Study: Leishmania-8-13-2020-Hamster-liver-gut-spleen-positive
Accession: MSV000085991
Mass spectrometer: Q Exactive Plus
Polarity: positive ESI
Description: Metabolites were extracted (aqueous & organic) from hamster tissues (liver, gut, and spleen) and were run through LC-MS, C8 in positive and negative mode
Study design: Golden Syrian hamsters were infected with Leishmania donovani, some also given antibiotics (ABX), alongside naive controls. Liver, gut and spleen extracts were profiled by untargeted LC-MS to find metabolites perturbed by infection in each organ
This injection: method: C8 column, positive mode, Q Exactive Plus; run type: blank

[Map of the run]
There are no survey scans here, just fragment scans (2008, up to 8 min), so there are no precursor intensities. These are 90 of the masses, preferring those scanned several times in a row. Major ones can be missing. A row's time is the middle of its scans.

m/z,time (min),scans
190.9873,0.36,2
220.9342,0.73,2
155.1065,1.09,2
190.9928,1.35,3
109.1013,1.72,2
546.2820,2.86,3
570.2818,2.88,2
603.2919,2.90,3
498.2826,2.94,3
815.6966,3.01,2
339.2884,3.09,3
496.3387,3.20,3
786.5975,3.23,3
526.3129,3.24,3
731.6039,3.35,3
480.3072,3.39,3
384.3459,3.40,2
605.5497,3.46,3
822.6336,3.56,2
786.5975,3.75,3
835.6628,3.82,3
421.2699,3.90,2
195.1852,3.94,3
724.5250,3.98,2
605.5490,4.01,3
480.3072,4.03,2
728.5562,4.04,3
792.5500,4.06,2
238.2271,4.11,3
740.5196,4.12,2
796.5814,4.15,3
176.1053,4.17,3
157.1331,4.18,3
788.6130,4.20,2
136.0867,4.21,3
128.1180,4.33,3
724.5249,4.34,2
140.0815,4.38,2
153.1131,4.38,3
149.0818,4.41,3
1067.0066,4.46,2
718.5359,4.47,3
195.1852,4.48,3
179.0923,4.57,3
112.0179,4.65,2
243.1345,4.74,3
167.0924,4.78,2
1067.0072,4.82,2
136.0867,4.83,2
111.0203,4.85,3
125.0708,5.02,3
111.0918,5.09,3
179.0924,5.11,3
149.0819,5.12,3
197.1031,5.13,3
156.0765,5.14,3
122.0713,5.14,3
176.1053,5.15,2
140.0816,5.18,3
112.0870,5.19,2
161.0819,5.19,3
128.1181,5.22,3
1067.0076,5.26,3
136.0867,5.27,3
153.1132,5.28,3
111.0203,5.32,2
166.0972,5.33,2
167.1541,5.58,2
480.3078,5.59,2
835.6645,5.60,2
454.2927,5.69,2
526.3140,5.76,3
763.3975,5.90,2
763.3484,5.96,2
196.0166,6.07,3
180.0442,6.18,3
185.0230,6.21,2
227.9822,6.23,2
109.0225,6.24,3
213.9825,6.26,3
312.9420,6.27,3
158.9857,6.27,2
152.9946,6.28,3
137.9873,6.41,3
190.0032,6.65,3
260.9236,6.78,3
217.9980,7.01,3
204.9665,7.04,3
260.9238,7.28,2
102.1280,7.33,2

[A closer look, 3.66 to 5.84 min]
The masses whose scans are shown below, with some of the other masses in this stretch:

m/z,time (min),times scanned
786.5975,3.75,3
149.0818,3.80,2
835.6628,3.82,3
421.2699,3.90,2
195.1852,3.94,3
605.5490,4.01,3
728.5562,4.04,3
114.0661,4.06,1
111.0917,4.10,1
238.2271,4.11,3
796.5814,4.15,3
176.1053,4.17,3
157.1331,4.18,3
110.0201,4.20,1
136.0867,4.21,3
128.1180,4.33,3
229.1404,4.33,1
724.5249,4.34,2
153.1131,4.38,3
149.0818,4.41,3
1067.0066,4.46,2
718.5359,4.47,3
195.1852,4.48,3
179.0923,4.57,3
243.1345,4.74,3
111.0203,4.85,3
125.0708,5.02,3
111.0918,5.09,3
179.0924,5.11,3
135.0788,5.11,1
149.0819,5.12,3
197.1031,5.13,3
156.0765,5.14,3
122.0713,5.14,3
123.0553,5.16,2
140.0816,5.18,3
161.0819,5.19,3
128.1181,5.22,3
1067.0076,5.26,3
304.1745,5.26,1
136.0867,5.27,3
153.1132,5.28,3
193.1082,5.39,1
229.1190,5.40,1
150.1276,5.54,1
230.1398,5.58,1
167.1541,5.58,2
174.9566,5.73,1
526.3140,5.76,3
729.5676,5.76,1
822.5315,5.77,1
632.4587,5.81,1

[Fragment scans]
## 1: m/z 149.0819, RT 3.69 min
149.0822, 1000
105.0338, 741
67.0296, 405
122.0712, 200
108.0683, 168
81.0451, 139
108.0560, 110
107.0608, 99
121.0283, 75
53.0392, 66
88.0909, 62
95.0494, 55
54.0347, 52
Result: Ion C7H9N4+, likely [M+H]+ of C7H8N4; structure open.
Structure candidates for C7H8N4 [M+H]+, most likely first:
5,7-dimethyl-[1,2,4]triazolo[1,5-a]pyrimidine, Cc1cc(C)n2ncnc2n1 (0.08)
5,7-Dimethyl-[1,2,4]triazolo[4,3-a]pyrimidine, Cc1cc(C)n2cnnc2n1 (0.03)
something else (0.89)
Peak assignments:
149.0822 = C7H9N4+ precursor
122.0712 = C6H8N3+
108.0683 = C6H8N2+•
108.0560 = C5H6N3+
107.0608 = C6H7N2+
81.0451 = C4H5N2+
67.0296 = C3H3N2+
54.0347 = C3H4N+
53.0392 = C4H5+

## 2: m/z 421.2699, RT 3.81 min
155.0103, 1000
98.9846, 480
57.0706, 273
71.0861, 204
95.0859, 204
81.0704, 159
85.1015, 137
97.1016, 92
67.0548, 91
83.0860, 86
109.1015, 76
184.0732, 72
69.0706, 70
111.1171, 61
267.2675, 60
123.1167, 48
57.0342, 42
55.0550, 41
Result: Best ion formula, uncertain: C21H42O6P+. Likely class: Glycerophospholipids.
Structure candidates for C21H41O6P [M+H]+, most likely first:
CPA(18:0/0:0), CCCCCCCCCCCCCCCCCC(=O)OCC1COP(=O)(O)O1 (0.41)
something else (0.59)
Peak assignments:
155.0103 = C3H8O5P+
123.1167 = C9H15+
111.1171 = C8H15+
109.1015 = C8H13+
98.9846 = H4O4P+
97.1016 = C7H13+
95.0859 = C7H11+
85.1015 = C6H13+
83.0860 = C6H11+
81.0704 = C6H9+
71.0861 = C5H11+
69.0706 = C5H9+
67.0548 = C5H7+
57.0706 = C4H9+
57.0342 = C3H5O+
55.0550 = C4H7+

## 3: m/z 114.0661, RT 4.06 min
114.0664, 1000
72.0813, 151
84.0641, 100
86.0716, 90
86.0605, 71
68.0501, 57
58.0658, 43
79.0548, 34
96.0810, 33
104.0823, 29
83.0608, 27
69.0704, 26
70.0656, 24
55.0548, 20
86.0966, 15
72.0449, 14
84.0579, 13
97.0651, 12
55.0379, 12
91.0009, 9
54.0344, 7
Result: Composition C4H8N3O+; not identified further. A better scan would help confirm this.

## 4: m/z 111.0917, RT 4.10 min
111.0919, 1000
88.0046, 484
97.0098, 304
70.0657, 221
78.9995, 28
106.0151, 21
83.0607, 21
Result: Best ion formula, uncertain: C6H11N2+. Another ion of the same compound would help confirm this.

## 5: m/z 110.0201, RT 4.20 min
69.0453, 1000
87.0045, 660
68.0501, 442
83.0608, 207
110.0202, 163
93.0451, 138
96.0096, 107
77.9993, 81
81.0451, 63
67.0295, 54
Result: No annotation.

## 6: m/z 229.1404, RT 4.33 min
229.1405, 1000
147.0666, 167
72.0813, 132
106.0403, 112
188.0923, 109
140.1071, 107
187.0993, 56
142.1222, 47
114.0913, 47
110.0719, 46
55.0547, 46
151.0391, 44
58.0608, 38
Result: Unassigned.

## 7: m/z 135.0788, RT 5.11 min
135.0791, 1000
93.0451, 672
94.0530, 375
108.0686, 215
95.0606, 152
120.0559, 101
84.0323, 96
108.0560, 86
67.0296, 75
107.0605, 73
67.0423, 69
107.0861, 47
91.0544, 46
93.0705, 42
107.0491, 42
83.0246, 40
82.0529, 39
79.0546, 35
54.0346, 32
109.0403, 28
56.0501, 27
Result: Precursor loses HCN to 108.0686. Low-mass fragments fit 120.0559 C6H6N3+, 108.0560 C5H6N3+, 107.0605 C6H7N2+, 95.0606 C5H7N2+, 93.0705 C7H9+, 93.0451 C5H5N2+, 91.0544 C7H7+, 79.0546 C6H7+, 67.0296 C3H3N2+.

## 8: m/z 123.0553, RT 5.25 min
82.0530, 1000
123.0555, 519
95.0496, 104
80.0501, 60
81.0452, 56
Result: Likely Nicotinamide, NC(=O)c1cccnc1 (C6H6N2O, [M+H]+). Likely class: Pyridines and derivatives.
Structure candidates for C6H6N2O [M+H]+, most likely first:
Nicotinamide, NC(=O)c1cccnc1 (0.90)
something else (0.10)
Peak assignments:
123.0555 = C6H7N2O+ precursor
81.0452 = C4H5N2+
80.0501 = C5H6N+

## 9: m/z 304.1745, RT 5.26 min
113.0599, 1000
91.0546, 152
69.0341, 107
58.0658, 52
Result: Likely C=C(C)C(=O)OCCOCCOCCOC(=O)C(=C)C (C14H22O6, [M+NH4]+). Likely class: Carboxylic acids and derivatives.
Structure candidates for C14H22O6 [M+NH4]+, most likely first:
C=C(C)C(=O)OCCOCCOCCOC(=O)C(=C)C (0.75)
something else (0.25)
Peak assignments:
113.0599 = C6H9O2+ (piece *CCOC(=O)C(=C)C)
91.0546 = C7H7+
69.0341 = C4H5O+ (piece *C(=O)C(=C)C)

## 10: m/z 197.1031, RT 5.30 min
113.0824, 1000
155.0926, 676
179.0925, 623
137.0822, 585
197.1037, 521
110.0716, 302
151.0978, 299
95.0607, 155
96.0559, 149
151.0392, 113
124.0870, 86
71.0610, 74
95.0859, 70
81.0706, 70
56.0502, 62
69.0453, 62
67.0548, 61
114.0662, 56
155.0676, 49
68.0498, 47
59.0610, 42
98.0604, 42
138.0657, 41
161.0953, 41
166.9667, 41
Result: Best ion formula, uncertain: C8H13N4O2+.
Peak assignments:
197.1037 = C8H13N4O2+ precursor
179.0925 = C8H11N4O+
155.0926 = C6H11N4O+
151.0978 = C7H11N4+
138.0657 = C6H8N3O+
137.0822 = C6H9N4+
124.0870 = C6H10N3+
114.0662 = C4H8N3O+
113.0824 = C4H9N4+
110.0716 = C5H8N3+
96.0559 = C4H6N3+
95.0607 = C5H7N2+
81.0706 = C6H9+
71.0610 = C3H7N2+
69.0453 = C3H5N2+
68.0498 = C4H6N+
67.0548 = C5H7+
59.0610 = C2H7N2+
56.0502 = C3H6N+

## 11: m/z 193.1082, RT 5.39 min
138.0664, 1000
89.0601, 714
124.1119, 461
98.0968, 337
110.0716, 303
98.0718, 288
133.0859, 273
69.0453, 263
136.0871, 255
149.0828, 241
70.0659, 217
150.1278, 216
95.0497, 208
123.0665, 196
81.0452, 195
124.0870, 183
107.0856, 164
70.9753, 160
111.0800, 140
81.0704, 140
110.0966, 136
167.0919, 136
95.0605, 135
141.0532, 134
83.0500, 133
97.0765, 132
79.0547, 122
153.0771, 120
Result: Best ion formula, uncertain: C9H13N4O+. This spectrum alone may not be enough to confirm it.
Structure candidates for C9H12N4O [M+H]+, most likely first:
C=CC(=O)NCc1cnc(C)nc1N (in silico) (0.11)
something else (0.89)
Peak assignments:
153.0771 = C6H9N4O+
149.0828 = C7H9N4+
138.0664 = C6H8N3O+
136.0871 = C7H10N3+
124.0870 = C6H10N3+
123.0665 = C5H7N4+
111.0800 = C7H11O+
110.0966 = C7H12N+
110.0716 = C5H8N3+
98.0968 = C6H12N+
98.0718 = C4H8N3+
97.0765 = C5H9N2+
95.0605 = C5H7N2+
95.0497 = C6H7O+
83.0500 = C5H7O+
81.0704 = C6H9+
81.0452 = C4H5N2+
79.0547 = C6H7+
70.0659 = C4H8N+
69.0453 = C3H5N2+

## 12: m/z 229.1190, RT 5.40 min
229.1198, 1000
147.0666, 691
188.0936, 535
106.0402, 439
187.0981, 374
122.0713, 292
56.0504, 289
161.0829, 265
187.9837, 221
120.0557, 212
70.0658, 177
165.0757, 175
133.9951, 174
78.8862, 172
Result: Best ion formula, uncertain: C11H13N6+.
Peak assignments:
229.1198 = C11H13N6+ precursor
188.0936 = C9H10N5+
187.0981 = C10H11N4+
161.0829 = C8H9N4+
147.0666 = C7H7N4+
122.0713 = C6H8N3+
120.0557 = C6H6N3+
106.0402 = C5H4N3+
70.0658 = C4H8N+
56.0504 = C3H6N+

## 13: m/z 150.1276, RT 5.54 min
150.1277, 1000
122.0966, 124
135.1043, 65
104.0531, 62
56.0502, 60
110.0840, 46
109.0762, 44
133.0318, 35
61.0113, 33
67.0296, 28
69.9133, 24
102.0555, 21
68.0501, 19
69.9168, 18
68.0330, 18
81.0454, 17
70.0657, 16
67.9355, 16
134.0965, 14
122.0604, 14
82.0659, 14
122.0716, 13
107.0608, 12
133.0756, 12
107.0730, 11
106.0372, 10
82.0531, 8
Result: Composition C10H16N+; not identified further.

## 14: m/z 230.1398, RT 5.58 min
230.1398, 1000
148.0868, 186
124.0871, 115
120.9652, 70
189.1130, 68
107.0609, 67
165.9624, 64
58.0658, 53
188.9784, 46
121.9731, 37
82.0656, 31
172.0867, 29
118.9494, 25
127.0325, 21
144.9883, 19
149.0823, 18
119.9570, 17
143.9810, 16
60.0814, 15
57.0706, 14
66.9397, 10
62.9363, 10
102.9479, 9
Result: Best ion formula, uncertain: C12H16N5+. A better scan would help confirm this.
Peak assignments:
230.1398 = C12H16N5+ precursor
172.0867 = C10H10N3+
149.0823 = C7H9N4+
148.0868 = C8H10N3+
124.0871 = C6H10N3+
107.0609 = C6H7N2+
82.0656 = C5H8N+
60.0814 = C3H10N+
58.0658 = C3H8N+
57.0706 = C4H9+

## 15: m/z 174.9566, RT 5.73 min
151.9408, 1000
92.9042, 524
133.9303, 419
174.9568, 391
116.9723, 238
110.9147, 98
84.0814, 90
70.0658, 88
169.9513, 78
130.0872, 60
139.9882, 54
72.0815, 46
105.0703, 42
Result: Likely inorganic or metal-containing ion.

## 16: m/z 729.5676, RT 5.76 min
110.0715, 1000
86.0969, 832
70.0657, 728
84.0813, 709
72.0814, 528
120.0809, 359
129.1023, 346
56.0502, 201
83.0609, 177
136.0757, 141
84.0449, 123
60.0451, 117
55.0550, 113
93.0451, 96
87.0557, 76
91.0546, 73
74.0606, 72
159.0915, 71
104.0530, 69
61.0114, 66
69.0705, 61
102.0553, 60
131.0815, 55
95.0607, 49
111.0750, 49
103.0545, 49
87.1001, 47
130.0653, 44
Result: Low-mass fragments fit 159.0915 C10H11N2+, 131.0815 C5H11N2O2+, 120.0809 C8H10N+, 110.0715 C5H8N3+, 102.0553 C4H8NO2+, 93.0451 C5H5N2+, 91.0546 C7H7+, 87.0557 C3H7N2O+, 86.0969 C5H12N+, 84.0813 C5H10N+, 84.0449 C4H6NO+, 83.0609 C4H7N2+, 74.0606 C3H8NO+, 72.0814 C4H10N+, 70.0657 C4H8N+, 69.0705 C5H9+, 60.0451 C2H6NO+, 56.0502 C3H6N+, 55.0550 C4H7+.

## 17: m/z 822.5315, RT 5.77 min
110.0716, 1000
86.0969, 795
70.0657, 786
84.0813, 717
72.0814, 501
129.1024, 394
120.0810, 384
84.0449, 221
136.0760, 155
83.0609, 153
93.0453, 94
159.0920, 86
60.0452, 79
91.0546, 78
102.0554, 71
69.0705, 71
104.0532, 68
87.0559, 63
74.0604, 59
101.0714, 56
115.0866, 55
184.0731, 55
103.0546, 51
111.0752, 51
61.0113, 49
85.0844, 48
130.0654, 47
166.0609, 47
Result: Low-mass fragments fit 159.0920 C10H11N2+, 136.0760 C8H10NO+, 120.0810 C8H10N+, 115.0866 C5H11N2O+, 110.0716 C5H8N3+, 103.0546 C8H7+, 102.0554 C4H8NO2+, 101.0714 C4H9N2O+, 93.0453 C5H5N2+, 91.0546 C7H7+, 87.0559 C3H7N2O+, 86.0969 C5H12N+, 84.0813 C5H10N+, 84.0449 C4H6NO+, 83.0609 C4H7N2+, 74.0604 C3H8NO+, 72.0814 C4H10N+, 70.0657 C4H8N+, 69.0705 C5H9+, 60.0452 C2H6NO+.

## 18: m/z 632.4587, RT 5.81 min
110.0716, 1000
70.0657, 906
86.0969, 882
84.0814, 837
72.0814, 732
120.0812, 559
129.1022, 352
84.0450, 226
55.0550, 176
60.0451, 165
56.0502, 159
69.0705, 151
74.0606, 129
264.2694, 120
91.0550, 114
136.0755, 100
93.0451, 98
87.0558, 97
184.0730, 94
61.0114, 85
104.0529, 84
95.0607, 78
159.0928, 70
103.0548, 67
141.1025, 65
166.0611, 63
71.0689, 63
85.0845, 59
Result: Low-mass fragments fit 120.0812 C8H10N+, 110.0716 C5H8N3+, 103.0548 C8H7+, 95.0607 C5H7N2+, 93.0451 C5H5N2+, 91.0550 C7H7+, 87.0558 C3H7N2O+, 86.0969 C5H12N+, 84.0814 C5H10N+, 84.0450 C4H6NO+, 74.0606 C3H8NO+, 72.0814 C4H10N+, 70.0657 C4H8N+, 69.0705 C5H9+, 60.0451 C2H6NO+, 56.0502 C3H6N+, 55.0550 C4H7+.

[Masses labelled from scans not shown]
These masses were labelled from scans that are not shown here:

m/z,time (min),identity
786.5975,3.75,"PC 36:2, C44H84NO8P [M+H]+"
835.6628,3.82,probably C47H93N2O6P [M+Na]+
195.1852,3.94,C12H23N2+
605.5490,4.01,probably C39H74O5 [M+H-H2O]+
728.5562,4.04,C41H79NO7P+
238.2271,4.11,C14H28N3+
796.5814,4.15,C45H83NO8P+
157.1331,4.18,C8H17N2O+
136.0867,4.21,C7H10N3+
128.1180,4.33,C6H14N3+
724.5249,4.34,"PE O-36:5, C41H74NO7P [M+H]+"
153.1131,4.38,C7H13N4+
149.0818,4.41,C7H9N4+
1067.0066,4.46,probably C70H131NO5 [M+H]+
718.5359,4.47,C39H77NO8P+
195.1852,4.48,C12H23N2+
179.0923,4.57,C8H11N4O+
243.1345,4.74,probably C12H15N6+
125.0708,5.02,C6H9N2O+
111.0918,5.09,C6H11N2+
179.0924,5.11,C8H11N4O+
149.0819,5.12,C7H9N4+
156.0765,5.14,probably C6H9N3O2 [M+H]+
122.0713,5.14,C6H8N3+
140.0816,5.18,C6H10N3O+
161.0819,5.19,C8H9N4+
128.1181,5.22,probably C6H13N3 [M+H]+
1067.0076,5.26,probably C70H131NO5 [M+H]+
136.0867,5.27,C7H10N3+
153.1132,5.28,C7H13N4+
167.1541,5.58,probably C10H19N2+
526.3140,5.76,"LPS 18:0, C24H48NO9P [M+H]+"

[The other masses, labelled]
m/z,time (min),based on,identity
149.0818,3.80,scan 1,probably C7H8N4 [M+H]+
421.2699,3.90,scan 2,tentatively C21H42O6P+
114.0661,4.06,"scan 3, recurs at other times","probably C4H8N3O+ (perhaps background, or a peak's tail)"
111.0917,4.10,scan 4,tentatively C6H11N2+
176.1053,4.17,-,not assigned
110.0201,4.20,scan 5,not assigned
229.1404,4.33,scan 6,not assigned
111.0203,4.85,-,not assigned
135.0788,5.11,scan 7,not assigned
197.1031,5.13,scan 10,tentatively C8H13N4O2+
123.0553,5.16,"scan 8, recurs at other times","likely Nicotinamide, C6H6N2O [M+H]+ (perhaps background, or a peak's tail)"
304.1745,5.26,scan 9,"likely C=C(C)C(=O)OCCOCCOCCOC(=O)C(=C)C, C14H22O6 [M+NH4]+, usually a lab contaminant"
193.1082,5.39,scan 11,tentatively C9H13N4O+
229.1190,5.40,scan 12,tentatively C11H13N6+
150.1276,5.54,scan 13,probably C10H16N+
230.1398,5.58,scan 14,tentatively C12H16N5+
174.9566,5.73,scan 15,probably an inorganic or metal-containing ion
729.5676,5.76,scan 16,not assigned
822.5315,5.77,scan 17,not assigned
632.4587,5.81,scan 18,not assigned